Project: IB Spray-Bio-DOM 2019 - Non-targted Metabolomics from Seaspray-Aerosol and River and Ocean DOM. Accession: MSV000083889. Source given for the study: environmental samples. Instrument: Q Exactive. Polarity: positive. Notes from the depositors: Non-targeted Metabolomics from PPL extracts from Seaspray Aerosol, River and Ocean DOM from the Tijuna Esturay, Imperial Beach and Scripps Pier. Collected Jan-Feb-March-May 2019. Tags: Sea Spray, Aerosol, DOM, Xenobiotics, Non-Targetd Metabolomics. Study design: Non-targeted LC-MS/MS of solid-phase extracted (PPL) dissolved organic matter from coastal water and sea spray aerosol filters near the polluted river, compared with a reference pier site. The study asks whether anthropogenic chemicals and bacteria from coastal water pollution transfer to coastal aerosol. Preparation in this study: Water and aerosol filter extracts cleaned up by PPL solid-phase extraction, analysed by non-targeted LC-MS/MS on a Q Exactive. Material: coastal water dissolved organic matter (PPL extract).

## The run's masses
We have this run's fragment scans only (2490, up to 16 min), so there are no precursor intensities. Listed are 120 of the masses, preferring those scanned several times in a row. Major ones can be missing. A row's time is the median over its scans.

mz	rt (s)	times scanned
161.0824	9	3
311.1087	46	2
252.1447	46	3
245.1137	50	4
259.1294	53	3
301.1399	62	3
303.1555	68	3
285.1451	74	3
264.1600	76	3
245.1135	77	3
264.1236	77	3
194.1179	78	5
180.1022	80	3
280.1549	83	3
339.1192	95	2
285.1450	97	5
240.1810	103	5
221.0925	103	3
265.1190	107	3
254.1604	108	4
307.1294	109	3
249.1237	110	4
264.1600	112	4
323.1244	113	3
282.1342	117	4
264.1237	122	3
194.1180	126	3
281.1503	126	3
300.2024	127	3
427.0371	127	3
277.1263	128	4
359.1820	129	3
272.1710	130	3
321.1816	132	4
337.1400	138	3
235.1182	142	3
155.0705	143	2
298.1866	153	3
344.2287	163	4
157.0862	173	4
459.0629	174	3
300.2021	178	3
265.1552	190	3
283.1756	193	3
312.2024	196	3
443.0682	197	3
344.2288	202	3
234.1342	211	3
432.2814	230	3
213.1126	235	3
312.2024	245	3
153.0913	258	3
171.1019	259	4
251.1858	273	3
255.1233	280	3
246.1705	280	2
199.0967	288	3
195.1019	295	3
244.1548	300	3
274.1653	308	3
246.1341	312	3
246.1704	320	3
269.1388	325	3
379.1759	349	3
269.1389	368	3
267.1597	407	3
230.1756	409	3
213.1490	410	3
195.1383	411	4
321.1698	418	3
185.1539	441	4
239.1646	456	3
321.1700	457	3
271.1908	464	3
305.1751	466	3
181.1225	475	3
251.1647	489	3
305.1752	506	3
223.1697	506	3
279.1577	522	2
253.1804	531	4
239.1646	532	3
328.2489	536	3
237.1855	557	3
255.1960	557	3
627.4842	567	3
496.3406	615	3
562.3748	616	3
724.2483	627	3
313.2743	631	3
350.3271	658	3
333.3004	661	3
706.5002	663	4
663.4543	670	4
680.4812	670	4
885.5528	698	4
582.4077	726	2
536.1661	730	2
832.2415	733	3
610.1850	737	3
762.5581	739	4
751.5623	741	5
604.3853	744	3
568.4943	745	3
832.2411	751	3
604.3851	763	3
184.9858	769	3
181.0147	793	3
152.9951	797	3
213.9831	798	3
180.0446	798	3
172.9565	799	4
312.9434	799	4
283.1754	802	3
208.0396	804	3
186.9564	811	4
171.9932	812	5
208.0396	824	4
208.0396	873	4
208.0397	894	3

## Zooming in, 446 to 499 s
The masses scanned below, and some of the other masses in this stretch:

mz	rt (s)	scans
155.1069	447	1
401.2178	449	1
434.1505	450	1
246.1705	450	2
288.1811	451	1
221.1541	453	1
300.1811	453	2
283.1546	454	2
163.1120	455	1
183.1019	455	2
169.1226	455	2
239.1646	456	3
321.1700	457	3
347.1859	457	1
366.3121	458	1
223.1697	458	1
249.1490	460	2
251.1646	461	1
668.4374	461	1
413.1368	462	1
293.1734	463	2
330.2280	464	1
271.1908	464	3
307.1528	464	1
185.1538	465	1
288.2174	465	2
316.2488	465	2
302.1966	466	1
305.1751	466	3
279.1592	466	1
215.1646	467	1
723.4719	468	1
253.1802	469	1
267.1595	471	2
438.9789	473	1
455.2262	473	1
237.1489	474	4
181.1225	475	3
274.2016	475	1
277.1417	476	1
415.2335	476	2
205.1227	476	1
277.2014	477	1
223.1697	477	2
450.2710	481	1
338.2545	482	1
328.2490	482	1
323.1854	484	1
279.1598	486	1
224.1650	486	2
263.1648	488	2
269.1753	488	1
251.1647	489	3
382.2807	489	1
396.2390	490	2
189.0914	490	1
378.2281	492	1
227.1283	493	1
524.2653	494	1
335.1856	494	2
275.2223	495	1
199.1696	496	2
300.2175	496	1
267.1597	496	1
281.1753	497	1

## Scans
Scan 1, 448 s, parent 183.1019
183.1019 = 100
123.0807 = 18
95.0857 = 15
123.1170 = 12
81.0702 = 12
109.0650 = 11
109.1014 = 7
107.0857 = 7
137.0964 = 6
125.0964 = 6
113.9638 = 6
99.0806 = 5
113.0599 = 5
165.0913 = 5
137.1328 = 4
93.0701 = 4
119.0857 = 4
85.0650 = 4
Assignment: The ion is C10H15O3+. Confidence 0.99.
Peaks: m/z 81.0702 C6H9+; m/z 85.0650 C5H9O+; m/z 93.0701 C7H9+; m/z 95.0857 C7H11+; m/z 99.0806 C6H11O+; m/z 107.0857 C8H11+; m/z 109.0650 C7H9O+; m/z 109.1014 C8H13+; m/z 113.0599 C6H9O2+; m/z 119.0857 C9H11+; m/z 125.0964 C8H13O+; m/z 137.0964 C9H13O+; m/z 165.0913 C10H13O2+; m/z 183.1019 C10H15O3+ precursor

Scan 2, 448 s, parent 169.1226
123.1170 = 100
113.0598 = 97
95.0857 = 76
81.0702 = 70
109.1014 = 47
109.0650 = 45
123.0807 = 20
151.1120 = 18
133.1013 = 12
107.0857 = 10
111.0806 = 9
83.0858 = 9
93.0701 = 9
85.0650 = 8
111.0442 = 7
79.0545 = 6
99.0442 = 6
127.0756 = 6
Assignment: The ion is C10H17O2+. Confidence 1.00.
Peaks: m/z 79.0545 C6H7+; m/z 81.0702 C6H9+; m/z 83.0858 C6H11+; m/z 85.0650 C5H9O+; m/z 93.0701 C7H9+; m/z 95.0857 C7H11+; m/z 99.0442 C5H7O2+; m/z 107.0857 C8H11+; m/z 109.0650 C7H9O+; m/z 109.1014 C8H13+; m/z 111.0442 C6H7O2+; m/z 111.0806 C7H11O+; m/z 113.0598 C6H9O2+; m/z 123.1170 C9H15+; m/z 127.0756 C7H11O2+; m/z 133.1013 C10H13+; m/z 151.1120 C10H15O+

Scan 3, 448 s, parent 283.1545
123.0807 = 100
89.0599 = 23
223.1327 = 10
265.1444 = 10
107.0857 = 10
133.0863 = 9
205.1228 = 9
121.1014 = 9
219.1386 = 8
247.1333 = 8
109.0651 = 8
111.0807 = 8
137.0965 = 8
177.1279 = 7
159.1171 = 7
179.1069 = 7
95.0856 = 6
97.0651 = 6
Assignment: The ion is C15H23O5+. Confidence 1.00.
Peaks: m/z 89.0599 C4H9O2+; m/z 95.0856 C7H11+; m/z 97.0651 C6H9O+; m/z 107.0857 C8H11+; m/z 109.0651 C7H9O+; m/z 111.0807 C7H11O+; m/z 133.0863 C6H13O3+; m/z 137.0965 C9H13O+; m/z 159.1171 C12H15+; m/z 177.1279 C12H17O+; m/z 179.1069 C11H15O2+; m/z 205.1228 C13H17O2+; m/z 219.1386 C14H19O2+; m/z 223.1327 C13H19O3+; m/z 247.1333 C15H19O3+; m/z 265.1444 C15H21O4+

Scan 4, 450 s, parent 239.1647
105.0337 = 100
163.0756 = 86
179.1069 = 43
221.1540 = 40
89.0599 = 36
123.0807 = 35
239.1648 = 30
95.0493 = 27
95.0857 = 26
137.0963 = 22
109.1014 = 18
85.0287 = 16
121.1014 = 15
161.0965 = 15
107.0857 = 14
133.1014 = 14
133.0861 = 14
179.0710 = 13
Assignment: The ion is C14H23O3+. Confidence 1.00.
Peaks: m/z 85.0287 C4H5O2+; m/z 95.0493 C6H7O+; m/z 95.0857 C7H11+; m/z 105.0337 C7H5O+; m/z 107.0857 C8H11+; m/z 109.1014 C8H13+; m/z 133.1014 C10H13+; m/z 137.0963 C9H13O+; m/z 161.0965 C11H13O+; m/z 179.1069 C11H15O2+; m/z 221.1540 C14H21O2+; m/z 239.1648 C14H23O3+ precursor

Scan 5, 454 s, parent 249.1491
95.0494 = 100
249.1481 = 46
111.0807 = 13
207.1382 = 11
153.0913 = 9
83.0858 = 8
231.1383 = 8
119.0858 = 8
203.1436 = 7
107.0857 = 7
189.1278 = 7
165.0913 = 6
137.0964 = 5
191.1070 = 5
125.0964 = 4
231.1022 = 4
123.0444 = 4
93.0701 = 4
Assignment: The ion is C15H21O3+. Confidence 1.00.
Peaks: m/z 83.0858 C6H11+; m/z 95.0494 C6H7O+; m/z 107.0857 C8H11+; m/z 111.0807 C7H11O+; m/z 119.0858 C9H11+; m/z 125.0964 C8H13O+; m/z 137.0964 C9H13O+; m/z 153.0913 C9H13O2+; m/z 165.0913 C10H13O2+; m/z 189.1278 C13H17O+; m/z 191.1070 C12H15O2+; m/z 203.1436 C14H19O+; m/z 207.1382 C13H19O2+; m/z 231.1383 C15H19O2+; m/z 249.1481 C15H21O3+ precursor

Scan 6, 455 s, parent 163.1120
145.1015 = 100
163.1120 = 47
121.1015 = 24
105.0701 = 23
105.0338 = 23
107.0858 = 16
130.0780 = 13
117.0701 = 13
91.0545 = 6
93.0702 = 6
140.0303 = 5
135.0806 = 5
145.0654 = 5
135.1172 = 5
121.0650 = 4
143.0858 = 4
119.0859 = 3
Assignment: The ion is C11H15O+. Confidence 1.00.
Peaks: m/z 91.0545 C7H7+; m/z 93.0702 C7H9+; m/z 105.0338 C7H5O+; m/z 105.0701 C8H9+; m/z 107.0858 C8H11+; m/z 117.0701 C9H9+; m/z 130.0780 C10H10+•; m/z 135.0806 C9H11O+; m/z 135.1172 C10H15+; m/z 145.1015 C11H13+; m/z 163.1120 C11H15O+ precursor

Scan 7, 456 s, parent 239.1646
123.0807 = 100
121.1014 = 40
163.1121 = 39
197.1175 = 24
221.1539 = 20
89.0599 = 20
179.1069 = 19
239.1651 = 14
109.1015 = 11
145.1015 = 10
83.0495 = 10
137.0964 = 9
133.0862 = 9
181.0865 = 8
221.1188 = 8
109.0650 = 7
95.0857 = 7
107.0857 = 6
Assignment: C14H23O3+; most likely C14H22O3 as [M+H]+. No structure assigned. Confidence 0.81.
Peaks: m/z 83.0495 C5H7O+; m/z 95.0857 C7H11+; m/z 107.0857 C8H11+; m/z 109.0650 C7H9O+; m/z 109.1015 C8H13+; m/z 137.0964 C9H13O+; m/z 145.1015 C11H13+; m/z 163.1121 C11H15O+; m/z 179.1069 C11H15O2+; m/z 181.0865 C10H13O3+; m/z 197.1175 C11H17O3+; m/z 221.1539 C14H21O2+; m/z 239.1651 C14H23O3+ precursor

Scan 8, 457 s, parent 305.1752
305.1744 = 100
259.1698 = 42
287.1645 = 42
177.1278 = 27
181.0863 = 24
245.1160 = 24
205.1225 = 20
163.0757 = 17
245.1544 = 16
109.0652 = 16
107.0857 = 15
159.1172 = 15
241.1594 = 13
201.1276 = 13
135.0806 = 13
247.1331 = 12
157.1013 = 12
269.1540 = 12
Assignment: The ion is C18H25O4+. Confidence 1.00.
Peaks: m/z 107.0857 C8H11+; m/z 109.0652 C7H9O+; m/z 135.0806 C9H11O+; m/z 157.1013 C12H13+; m/z 159.1172 C12H15+; m/z 163.0757 C10H11O2+; m/z 177.1278 C12H17O+; m/z 181.0863 C10H13O3+; m/z 201.1276 C14H17O+; m/z 205.1225 C13H17O2+; m/z 241.1594 C17H21O+; m/z 245.1544 C16H21O2+; m/z 247.1331 C15H19O3+; m/z 259.1698 C17H23O2+; m/z 269.1540 C18H21O2+; m/z 287.1645 C18H23O3+; m/z 305.1744 C18H25O4+ precursor

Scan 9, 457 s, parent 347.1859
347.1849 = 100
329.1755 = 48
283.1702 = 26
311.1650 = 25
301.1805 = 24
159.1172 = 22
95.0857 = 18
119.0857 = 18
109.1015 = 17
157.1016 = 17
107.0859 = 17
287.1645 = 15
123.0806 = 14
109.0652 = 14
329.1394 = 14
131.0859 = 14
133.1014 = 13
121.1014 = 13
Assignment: The ion is C20H27O5+. Confidence 0.99.
Peaks: m/z 95.0857 C7H11+; m/z 107.0859 C8H11+; m/z 109.0652 C7H9O+; m/z 109.1015 C8H13+; m/z 119.0857 C9H11+; m/z 131.0859 C10H11+; m/z 133.1014 C10H13+; m/z 157.1016 C12H13+; m/z 159.1172 C12H15+; m/z 283.1702 C19H23O2+; m/z 287.1645 C18H23O3+; m/z 301.1805 C19H25O3+; m/z 311.1650 C20H23O3+; m/z 329.1755 C20H25O4+; m/z 347.1849 C20H27O5+ precursor

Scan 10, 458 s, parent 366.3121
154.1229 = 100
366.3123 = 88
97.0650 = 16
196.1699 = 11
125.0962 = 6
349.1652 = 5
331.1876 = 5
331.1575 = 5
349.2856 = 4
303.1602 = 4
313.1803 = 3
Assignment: C21H40N3O2+; most likely C21H39N3O2 as [M+H]+. No structure assigned. Confidence 0.96.
Peaks: m/z 97.0650 C6H9O+; m/z 125.0962 C8H13O+; m/z 154.1229 C9H16NO+; m/z 196.1699 C12H22NO+; m/z 349.2856 C21H37N2O2+; m/z 366.3123 C21H40N3O2+ precursor

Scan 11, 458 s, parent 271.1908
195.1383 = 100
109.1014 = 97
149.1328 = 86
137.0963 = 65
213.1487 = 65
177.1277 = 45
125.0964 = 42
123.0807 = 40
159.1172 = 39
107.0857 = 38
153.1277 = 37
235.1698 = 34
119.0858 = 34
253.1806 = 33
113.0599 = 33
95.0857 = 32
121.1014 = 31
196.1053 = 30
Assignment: The ion is C15H27O4+. Confidence 1.00.
Peaks: m/z 95.0857 C7H11+; m/z 107.0857 C8H11+; m/z 109.1014 C8H13+; m/z 113.0599 C6H9O2+; m/z 119.0858 C9H11+; m/z 125.0964 C8H13O+; m/z 137.0963 C9H13O+; m/z 149.1328 C11H17+; m/z 153.1277 C10H17O+; m/z 159.1172 C12H15+; m/z 177.1277 C12H17O+; m/z 195.1383 C12H19O2+; m/z 213.1487 C12H21O3+; m/z 235.1698 C15H23O2+; m/z 253.1806 C15H25O3+

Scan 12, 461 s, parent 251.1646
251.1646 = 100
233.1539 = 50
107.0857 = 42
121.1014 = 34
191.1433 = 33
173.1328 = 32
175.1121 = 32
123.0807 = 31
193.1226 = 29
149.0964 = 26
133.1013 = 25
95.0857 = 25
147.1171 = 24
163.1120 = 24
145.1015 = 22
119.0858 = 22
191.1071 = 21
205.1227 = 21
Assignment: Level 3: related to the [M+H]+ ion of parthenolide, C=C1C(=O)OC2C1CCC(C)=CCCC1(C)OC21, with +H2 (+2.0157 Da). Ion C15H23O3+, neutral C15H22O3. The link is tentative.
Peaks: m/z 95.0857 C7H11+; m/z 107.0857 C8H11+; m/z 119.0858 C9H11+; m/z 133.1013 C10H13+; m/z 145.1015 C11H13+; m/z 147.1171 C11H15+; m/z 149.0964 C10H13O+; m/z 163.1120 C11H15O+; m/z 173.1328 C13H17+; m/z 175.1121 C12H15O+; m/z 191.1071 C12H15O2+; m/z 191.1433 C13H19O+; m/z 193.1226 C12H17O2+; m/z 233.1539 C15H21O2+; m/z 251.1646 C15H23O3+ precursor

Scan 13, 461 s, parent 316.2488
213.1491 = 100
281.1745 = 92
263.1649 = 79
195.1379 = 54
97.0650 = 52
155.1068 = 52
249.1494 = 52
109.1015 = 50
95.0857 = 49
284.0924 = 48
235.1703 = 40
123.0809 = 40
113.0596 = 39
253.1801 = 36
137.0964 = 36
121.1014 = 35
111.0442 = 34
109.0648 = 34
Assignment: Tentative composition C17H34NO4+. Confidence 0.82.
Peaks: m/z 95.0857 C7H11+; m/z 97.0650 C6H9O+; m/z 109.0648 C7H9O+; m/z 109.1015 C8H13+; m/z 111.0442 C6H7O2+; m/z 113.0596 C6H9O2+; m/z 137.0964 C9H13O+; m/z 155.1068 C9H15O2+; m/z 213.1491 C12H21O3+; m/z 235.1703 C15H23O2+; m/z 253.1801 C15H25O3+

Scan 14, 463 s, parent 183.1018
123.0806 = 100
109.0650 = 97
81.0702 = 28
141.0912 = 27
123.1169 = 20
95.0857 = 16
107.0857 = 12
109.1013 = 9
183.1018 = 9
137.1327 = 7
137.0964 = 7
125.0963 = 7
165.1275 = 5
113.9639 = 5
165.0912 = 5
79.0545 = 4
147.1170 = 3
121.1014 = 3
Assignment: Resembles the [M+H]+ spectrum of 2-Methyl-5-(prop-1-en-2-yl)cyclohex-3-enone (C=C(C)C1C=CC(C)C(=O)C1, m/z 151.1117); the precursor differs by +O2. Likely C10H14O3, observed as [M+H]+. The formula is firmer than the structure.
Peaks: m/z 81.0702 C6H9+; m/z 95.0857 C7H11+; m/z 107.0857 C8H11+; m/z 109.0650 C7H9O+; m/z 109.1013 C8H13+; m/z 141.0912 C8H13O2+; m/z 165.0912 C10H13O2+; m/z 183.1018 C10H15O3+ precursor

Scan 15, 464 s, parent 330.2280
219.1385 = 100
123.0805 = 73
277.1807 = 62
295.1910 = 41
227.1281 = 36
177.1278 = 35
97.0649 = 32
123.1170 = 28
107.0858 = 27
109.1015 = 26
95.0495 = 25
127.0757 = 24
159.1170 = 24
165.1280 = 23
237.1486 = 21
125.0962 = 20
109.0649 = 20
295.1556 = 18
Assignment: Tentative composition C17H32NO5+. Confidence 0.84.
Peaks: m/z 95.0495 C6H7O+; m/z 97.0649 C6H9O+; m/z 107.0858 C8H11+; m/z 109.0649 C7H9O+; m/z 109.1015 C8H13+; m/z 123.1170 C9H15+; m/z 125.0962 C8H13O+; m/z 127.0757 C7H11O2+; m/z 159.1170 C12H15+; m/z 165.1280 C11H17O+; m/z 177.1278 C12H17O+; m/z 219.1385 C14H19O2+; m/z 227.1281 C12H19O4+; m/z 237.1486 C14H21O3+; m/z 277.1807 C17H25O3+; m/z 295.1910 C17H27O4+

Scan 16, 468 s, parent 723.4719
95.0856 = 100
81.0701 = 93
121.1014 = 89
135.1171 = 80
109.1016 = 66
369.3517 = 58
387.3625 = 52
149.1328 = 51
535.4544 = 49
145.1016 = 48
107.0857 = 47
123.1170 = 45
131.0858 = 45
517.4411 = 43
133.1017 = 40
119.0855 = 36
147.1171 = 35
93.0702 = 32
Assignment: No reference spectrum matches. Formula: undetermined. Low-mass fragments fit 149.1328 C11H17+, 147.1171 C11H15+, 145.1016 C11H13+, 135.1171 C10H15+, 133.1017 C10H13+, 131.0858 C10H11+, 123.1170 C9H15+, 119.0855 C9H11+, 109.1016 C8H13+, 107.0857 C8H11+, 95.0856 C7H11+, 93.0702 C7H9+, 81.0701 C6H9+.

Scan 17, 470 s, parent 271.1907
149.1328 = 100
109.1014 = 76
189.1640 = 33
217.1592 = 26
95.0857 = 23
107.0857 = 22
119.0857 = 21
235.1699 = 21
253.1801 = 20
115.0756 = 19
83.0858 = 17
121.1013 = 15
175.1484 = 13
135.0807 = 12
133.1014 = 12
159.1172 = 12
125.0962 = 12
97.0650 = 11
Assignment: The ion is C15H27O4+. Confidence 1.00.
Peaks: m/z 83.0858 C6H11+; m/z 95.0857 C7H11+; m/z 97.0650 C6H9O+; m/z 107.0857 C8H11+; m/z 109.1014 C8H13+; m/z 115.0756 C6H11O2+; m/z 119.0857 C9H11+; m/z 125.0962 C8H13O+; m/z 133.1014 C10H13+; m/z 135.0807 C9H11O+; m/z 149.1328 C11H17+; m/z 159.1172 C12H15+; m/z 175.1484 C13H19+; m/z 189.1640 C14H21+; m/z 217.1592 C15H21O+; m/z 235.1699 C15H23O2+; m/z 253.1801 C15H25O3+

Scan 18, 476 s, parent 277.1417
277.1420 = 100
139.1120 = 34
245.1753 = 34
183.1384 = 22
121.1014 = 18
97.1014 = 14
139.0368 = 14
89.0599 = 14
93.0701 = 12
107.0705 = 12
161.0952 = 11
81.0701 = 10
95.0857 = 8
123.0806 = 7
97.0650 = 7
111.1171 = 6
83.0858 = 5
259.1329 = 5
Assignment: The ion is C14H22NaO4+. This ion alone may not settle the call. Confidence 0.97.
Peaks: m/z 81.0701 C6H9+; m/z 83.0858 C6H11+; m/z 93.0701 C7H9+; m/z 95.0857 C7H11+; m/z 97.0650 C6H9O+; m/z 97.1014 C7H13+; m/z 107.0705 C4H11O3+; m/z 111.1171 C8H15+; m/z 139.0368 C5H8NaO3+; m/z 139.1120 C9H15O+; m/z 183.1384 C11H19O2+; m/z 277.1420 C14H22NaO4+ precursor

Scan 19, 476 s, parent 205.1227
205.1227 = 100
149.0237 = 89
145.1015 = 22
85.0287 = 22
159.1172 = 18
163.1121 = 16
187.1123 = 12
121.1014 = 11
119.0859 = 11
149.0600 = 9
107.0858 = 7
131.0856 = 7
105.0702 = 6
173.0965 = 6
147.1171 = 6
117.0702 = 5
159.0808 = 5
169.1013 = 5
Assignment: The ion is C13H17O2+. Confidence 0.99.
Peaks: m/z 85.0287 C4H5O2+; m/z 105.0702 C8H9+; m/z 107.0858 C8H11+; m/z 117.0702 C9H9+; m/z 119.0859 C9H11+; m/z 131.0856 C10H11+; m/z 145.1015 C11H13+; m/z 147.1171 C11H15+; m/z 149.0600 C9H9O2+; m/z 159.0808 C11H11O+; m/z 159.1172 C12H15+; m/z 163.1121 C11H15O+; m/z 169.1013 C13H13+; m/z 173.0965 C12H13O+; m/z 187.1123 C13H15O+; m/z 205.1227 C13H17O2+ precursor

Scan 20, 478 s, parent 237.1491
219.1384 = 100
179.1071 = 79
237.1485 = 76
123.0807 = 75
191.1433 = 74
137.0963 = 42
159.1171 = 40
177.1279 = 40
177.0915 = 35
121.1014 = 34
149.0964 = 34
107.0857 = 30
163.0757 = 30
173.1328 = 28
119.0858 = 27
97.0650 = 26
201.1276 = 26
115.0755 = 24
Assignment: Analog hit: Eremofortin B | C=C(C)C1CC2(C)C(=CC1=O)C1OC1C(O)C2C | [M+H]+ | delta -12.0000 | -C. Ion C14H21O3+, neutral C14H20O3. The link is tentative.
Peaks: m/z 97.0650 C6H9O+; m/z 107.0857 C8H11+; m/z 119.0858 C9H11+; m/z 137.0963 C9H13O+; m/z 149.0964 C10H13O+; m/z 159.1171 C12H15+; m/z 163.0757 C10H11O2+; m/z 173.1328 C13H17+; m/z 177.0915 C11H13O2+; m/z 177.1279 C12H17O+; m/z 179.1071 C11H15O2+; m/z 191.1433 C13H19O+; m/z 201.1276 C14H17O+; m/z 219.1384 C14H19O2+; m/z 237.1485 C14H21O3+ precursor

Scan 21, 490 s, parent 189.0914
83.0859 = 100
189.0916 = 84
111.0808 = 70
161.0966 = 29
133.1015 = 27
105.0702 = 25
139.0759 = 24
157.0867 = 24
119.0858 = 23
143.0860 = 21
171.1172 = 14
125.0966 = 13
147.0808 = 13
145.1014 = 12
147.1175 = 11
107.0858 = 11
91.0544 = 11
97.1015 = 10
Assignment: The ion is C12H13O2+.

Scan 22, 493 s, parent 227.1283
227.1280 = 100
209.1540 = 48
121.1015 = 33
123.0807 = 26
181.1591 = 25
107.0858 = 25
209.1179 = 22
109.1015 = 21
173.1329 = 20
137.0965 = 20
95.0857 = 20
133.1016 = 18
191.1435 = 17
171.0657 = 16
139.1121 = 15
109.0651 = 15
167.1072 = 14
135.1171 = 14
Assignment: C12H19O4+; most likely C12H18O4 as [M+H]+. No structure assigned. Confidence 0.84.
Peaks: m/z 95.0857 C7H11+; m/z 107.0858 C8H11+; m/z 109.0651 C7H9O+; m/z 109.1015 C8H13+; m/z 133.1016 C10H13+; m/z 135.1171 C10H15+; m/z 137.0965 C9H13O+; m/z 139.1121 C9H15O+; m/z 167.1072 C10H15O2+; m/z 171.0657 C8H11O4+; m/z 209.1179 C12H17O3+; m/z 227.1280 C12H19O4+ precursor

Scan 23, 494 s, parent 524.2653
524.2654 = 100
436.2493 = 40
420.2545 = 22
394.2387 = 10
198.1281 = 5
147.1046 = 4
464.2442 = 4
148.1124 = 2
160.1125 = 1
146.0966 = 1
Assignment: Tentative composition C30H38NO7+. Confidence 0.69.
Peaks: m/z 147.1046 C10H13N+•; m/z 148.1124 C10H14N+; m/z 198.1281 C14H16N+; m/z 394.2387 C25H32NO3+; m/z 420.2545 C27H34NO3+; m/z 436.2493 C27H34NO4+; m/z 464.2442 C28H34NO5+; m/z 524.2654 C30H38NO7+ precursor

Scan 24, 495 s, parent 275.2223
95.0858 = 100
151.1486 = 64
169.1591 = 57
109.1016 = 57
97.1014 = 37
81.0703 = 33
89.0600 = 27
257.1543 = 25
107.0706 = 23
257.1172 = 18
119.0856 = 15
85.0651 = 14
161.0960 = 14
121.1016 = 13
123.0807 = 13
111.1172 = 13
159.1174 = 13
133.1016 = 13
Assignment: C15H31O4+; most likely C15H30O4 as [M+H]+. No structure assigned. Confidence 0.79.
Peaks: m/z 81.0703 C6H9+; m/z 85.0651 C5H9O+; m/z 95.0858 C7H11+; m/z 97.1014 C7H13+; m/z 107.0706 C4H11O3+; m/z 109.1016 C8H13+; m/z 111.1172 C8H15+; m/z 119.0856 C9H11+; m/z 133.1016 C10H13+; m/z 151.1486 C11H19+; m/z 159.1174 C12H15+; m/z 169.1591 C11H21O+

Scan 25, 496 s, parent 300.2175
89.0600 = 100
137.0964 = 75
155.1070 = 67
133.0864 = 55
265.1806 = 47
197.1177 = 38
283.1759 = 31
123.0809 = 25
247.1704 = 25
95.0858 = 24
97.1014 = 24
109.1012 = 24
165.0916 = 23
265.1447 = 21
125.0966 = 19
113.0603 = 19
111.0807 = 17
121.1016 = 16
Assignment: C16H30NO4+; most likely C16H26O4 as [M+NH4]+. No structure assigned. Confidence 0.98.
Peaks: m/z 95.0858 C7H11+; m/z 97.1014 C7H13+; m/z 109.1012 C8H13+; m/z 111.0807 C7H11O+; m/z 113.0603 C6H9O2+; m/z 125.0966 C8H13O+; m/z 137.0964 C9H13O+; m/z 155.1070 C9H15O2+; m/z 165.0916 C10H13O2+; m/z 197.1177 C11H17O3+; m/z 247.1704 C16H23O2+; m/z 265.1806 C16H25O3+

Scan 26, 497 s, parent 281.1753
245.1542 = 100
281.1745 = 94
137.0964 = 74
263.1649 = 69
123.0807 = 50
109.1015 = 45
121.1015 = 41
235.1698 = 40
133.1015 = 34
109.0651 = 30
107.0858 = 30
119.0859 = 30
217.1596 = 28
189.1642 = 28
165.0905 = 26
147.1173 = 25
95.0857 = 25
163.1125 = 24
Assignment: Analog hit: Dihydroartemisinin | CC1CCC2C(C)C(O)OC3OC4(C)CCC1C32OO4 | [M+H-H2O]+ | delta +14.0157 | +CH2. That gives C16H25O4+. Treat the relationship as a lead only.
Peaks: m/z 95.0857 C7H11+; m/z 107.0858 C8H11+; m/z 109.0651 C7H9O+; m/z 109.1015 C8H13+; m/z 119.0859 C9H11+; m/z 133.1015 C10H13+; m/z 137.0964 C9H13O+; m/z 147.1173 C11H15+; m/z 163.1125 C11H15O+; m/z 165.0905 C10H13O2+; m/z 217.1596 C15H21O+; m/z 235.1698 C15H23O2+; m/z 245.1542 C16H21O2+; m/z 263.1649 C16H23O3+; m/z 281.1745 C16H25O4+ precursor

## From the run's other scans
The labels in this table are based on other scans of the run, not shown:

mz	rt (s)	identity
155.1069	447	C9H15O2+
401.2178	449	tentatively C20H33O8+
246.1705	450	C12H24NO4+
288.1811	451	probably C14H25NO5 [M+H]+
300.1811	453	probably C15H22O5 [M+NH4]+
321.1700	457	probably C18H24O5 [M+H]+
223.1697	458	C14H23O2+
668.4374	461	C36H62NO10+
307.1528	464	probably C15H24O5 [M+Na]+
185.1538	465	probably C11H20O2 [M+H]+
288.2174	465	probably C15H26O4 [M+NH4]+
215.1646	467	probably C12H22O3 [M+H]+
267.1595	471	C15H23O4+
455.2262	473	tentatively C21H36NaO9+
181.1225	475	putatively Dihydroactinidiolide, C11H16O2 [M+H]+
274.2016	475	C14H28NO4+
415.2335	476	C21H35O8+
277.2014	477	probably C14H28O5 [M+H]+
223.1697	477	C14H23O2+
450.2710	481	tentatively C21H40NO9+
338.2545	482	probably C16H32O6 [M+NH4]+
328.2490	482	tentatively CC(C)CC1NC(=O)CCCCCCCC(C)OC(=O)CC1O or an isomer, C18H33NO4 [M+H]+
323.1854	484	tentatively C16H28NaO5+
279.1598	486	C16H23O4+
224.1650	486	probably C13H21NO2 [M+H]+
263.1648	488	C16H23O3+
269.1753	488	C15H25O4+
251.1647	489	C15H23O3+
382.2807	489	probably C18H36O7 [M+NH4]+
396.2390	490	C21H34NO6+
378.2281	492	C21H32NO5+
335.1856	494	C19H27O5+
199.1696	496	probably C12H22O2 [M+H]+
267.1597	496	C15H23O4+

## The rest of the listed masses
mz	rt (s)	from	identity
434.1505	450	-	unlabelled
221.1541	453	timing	probably [M+H-H2O]+ of the molecule that gives 239.1646 (C14H22O3)
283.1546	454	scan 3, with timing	probably [M+H]+ of the molecule that gives 300.1811 (C15H22O5)
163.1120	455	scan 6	C11H15O+
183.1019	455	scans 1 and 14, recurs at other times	probably C10H14O3 [M+H]+ (perhaps background, or a peak's tail)
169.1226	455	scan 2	C10H17O2+
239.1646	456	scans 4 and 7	probably C14H22O3 [M+H]+
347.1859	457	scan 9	C20H27O5+
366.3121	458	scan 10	probably C21H39N3O2 [M+H]+
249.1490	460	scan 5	C15H21O3+
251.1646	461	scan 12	probably C15H22O3 [M+H]+
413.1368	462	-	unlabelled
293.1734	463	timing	probably [M+Na]+ of the molecule that gives 288.2174 (C15H26O4)
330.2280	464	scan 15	tentatively C17H32NO5+
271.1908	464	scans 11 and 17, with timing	probably [M+H]+ of the molecule that gives 288.2174 (C15H26O4)
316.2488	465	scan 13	tentatively C17H34NO4+
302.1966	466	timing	probably [M+NH4]+ of the molecule that gives 307.1528 (C15H24O5)
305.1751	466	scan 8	C18H25O4+
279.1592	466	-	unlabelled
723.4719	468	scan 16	unlabelled
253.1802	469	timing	probably [M+H-H2O]+ of the molecule that gives 288.2174 (C15H26O4)
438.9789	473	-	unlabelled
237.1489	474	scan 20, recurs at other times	probably C14H20O3 [M+H]+ (perhaps background, or a peak's tail)
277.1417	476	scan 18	probably C14H22NaO4+
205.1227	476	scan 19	C13H17O2+
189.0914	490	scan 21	probably C12H13O2+
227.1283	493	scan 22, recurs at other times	probably C12H18O4 [M+H]+ (perhaps background, or a peak's tail)
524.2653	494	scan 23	tentatively C30H38NO7+
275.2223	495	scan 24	probably C15H30O4 [M+H]+
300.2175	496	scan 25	probably C16H26O4 [M+NH4]+
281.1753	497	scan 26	C16H25O4+

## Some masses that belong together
- At 453 s, 2 masses probably come from one molecule, C15H22O5: 300.1811 [M+NH4]+ and 283.1546 [M+H]+.
- At 456 s, 2 masses probably come from one molecule, C14H22O3: 239.1646 [M+H]+ and 221.1541 [M+H-H2O]+.
- At 464 s, 2 masses probably come from one molecule, C15H24O5: 307.1528 [M+Na]+ and 302.1966 [M+NH4]+.
- At 465 s, 4 masses probably come from one molecule, C15H26O4: 288.2174 [M+NH4]+, 271.1908 [M+H]+, 293.1734 [M+Na]+ and 253.1802 [M+H-H2O]+.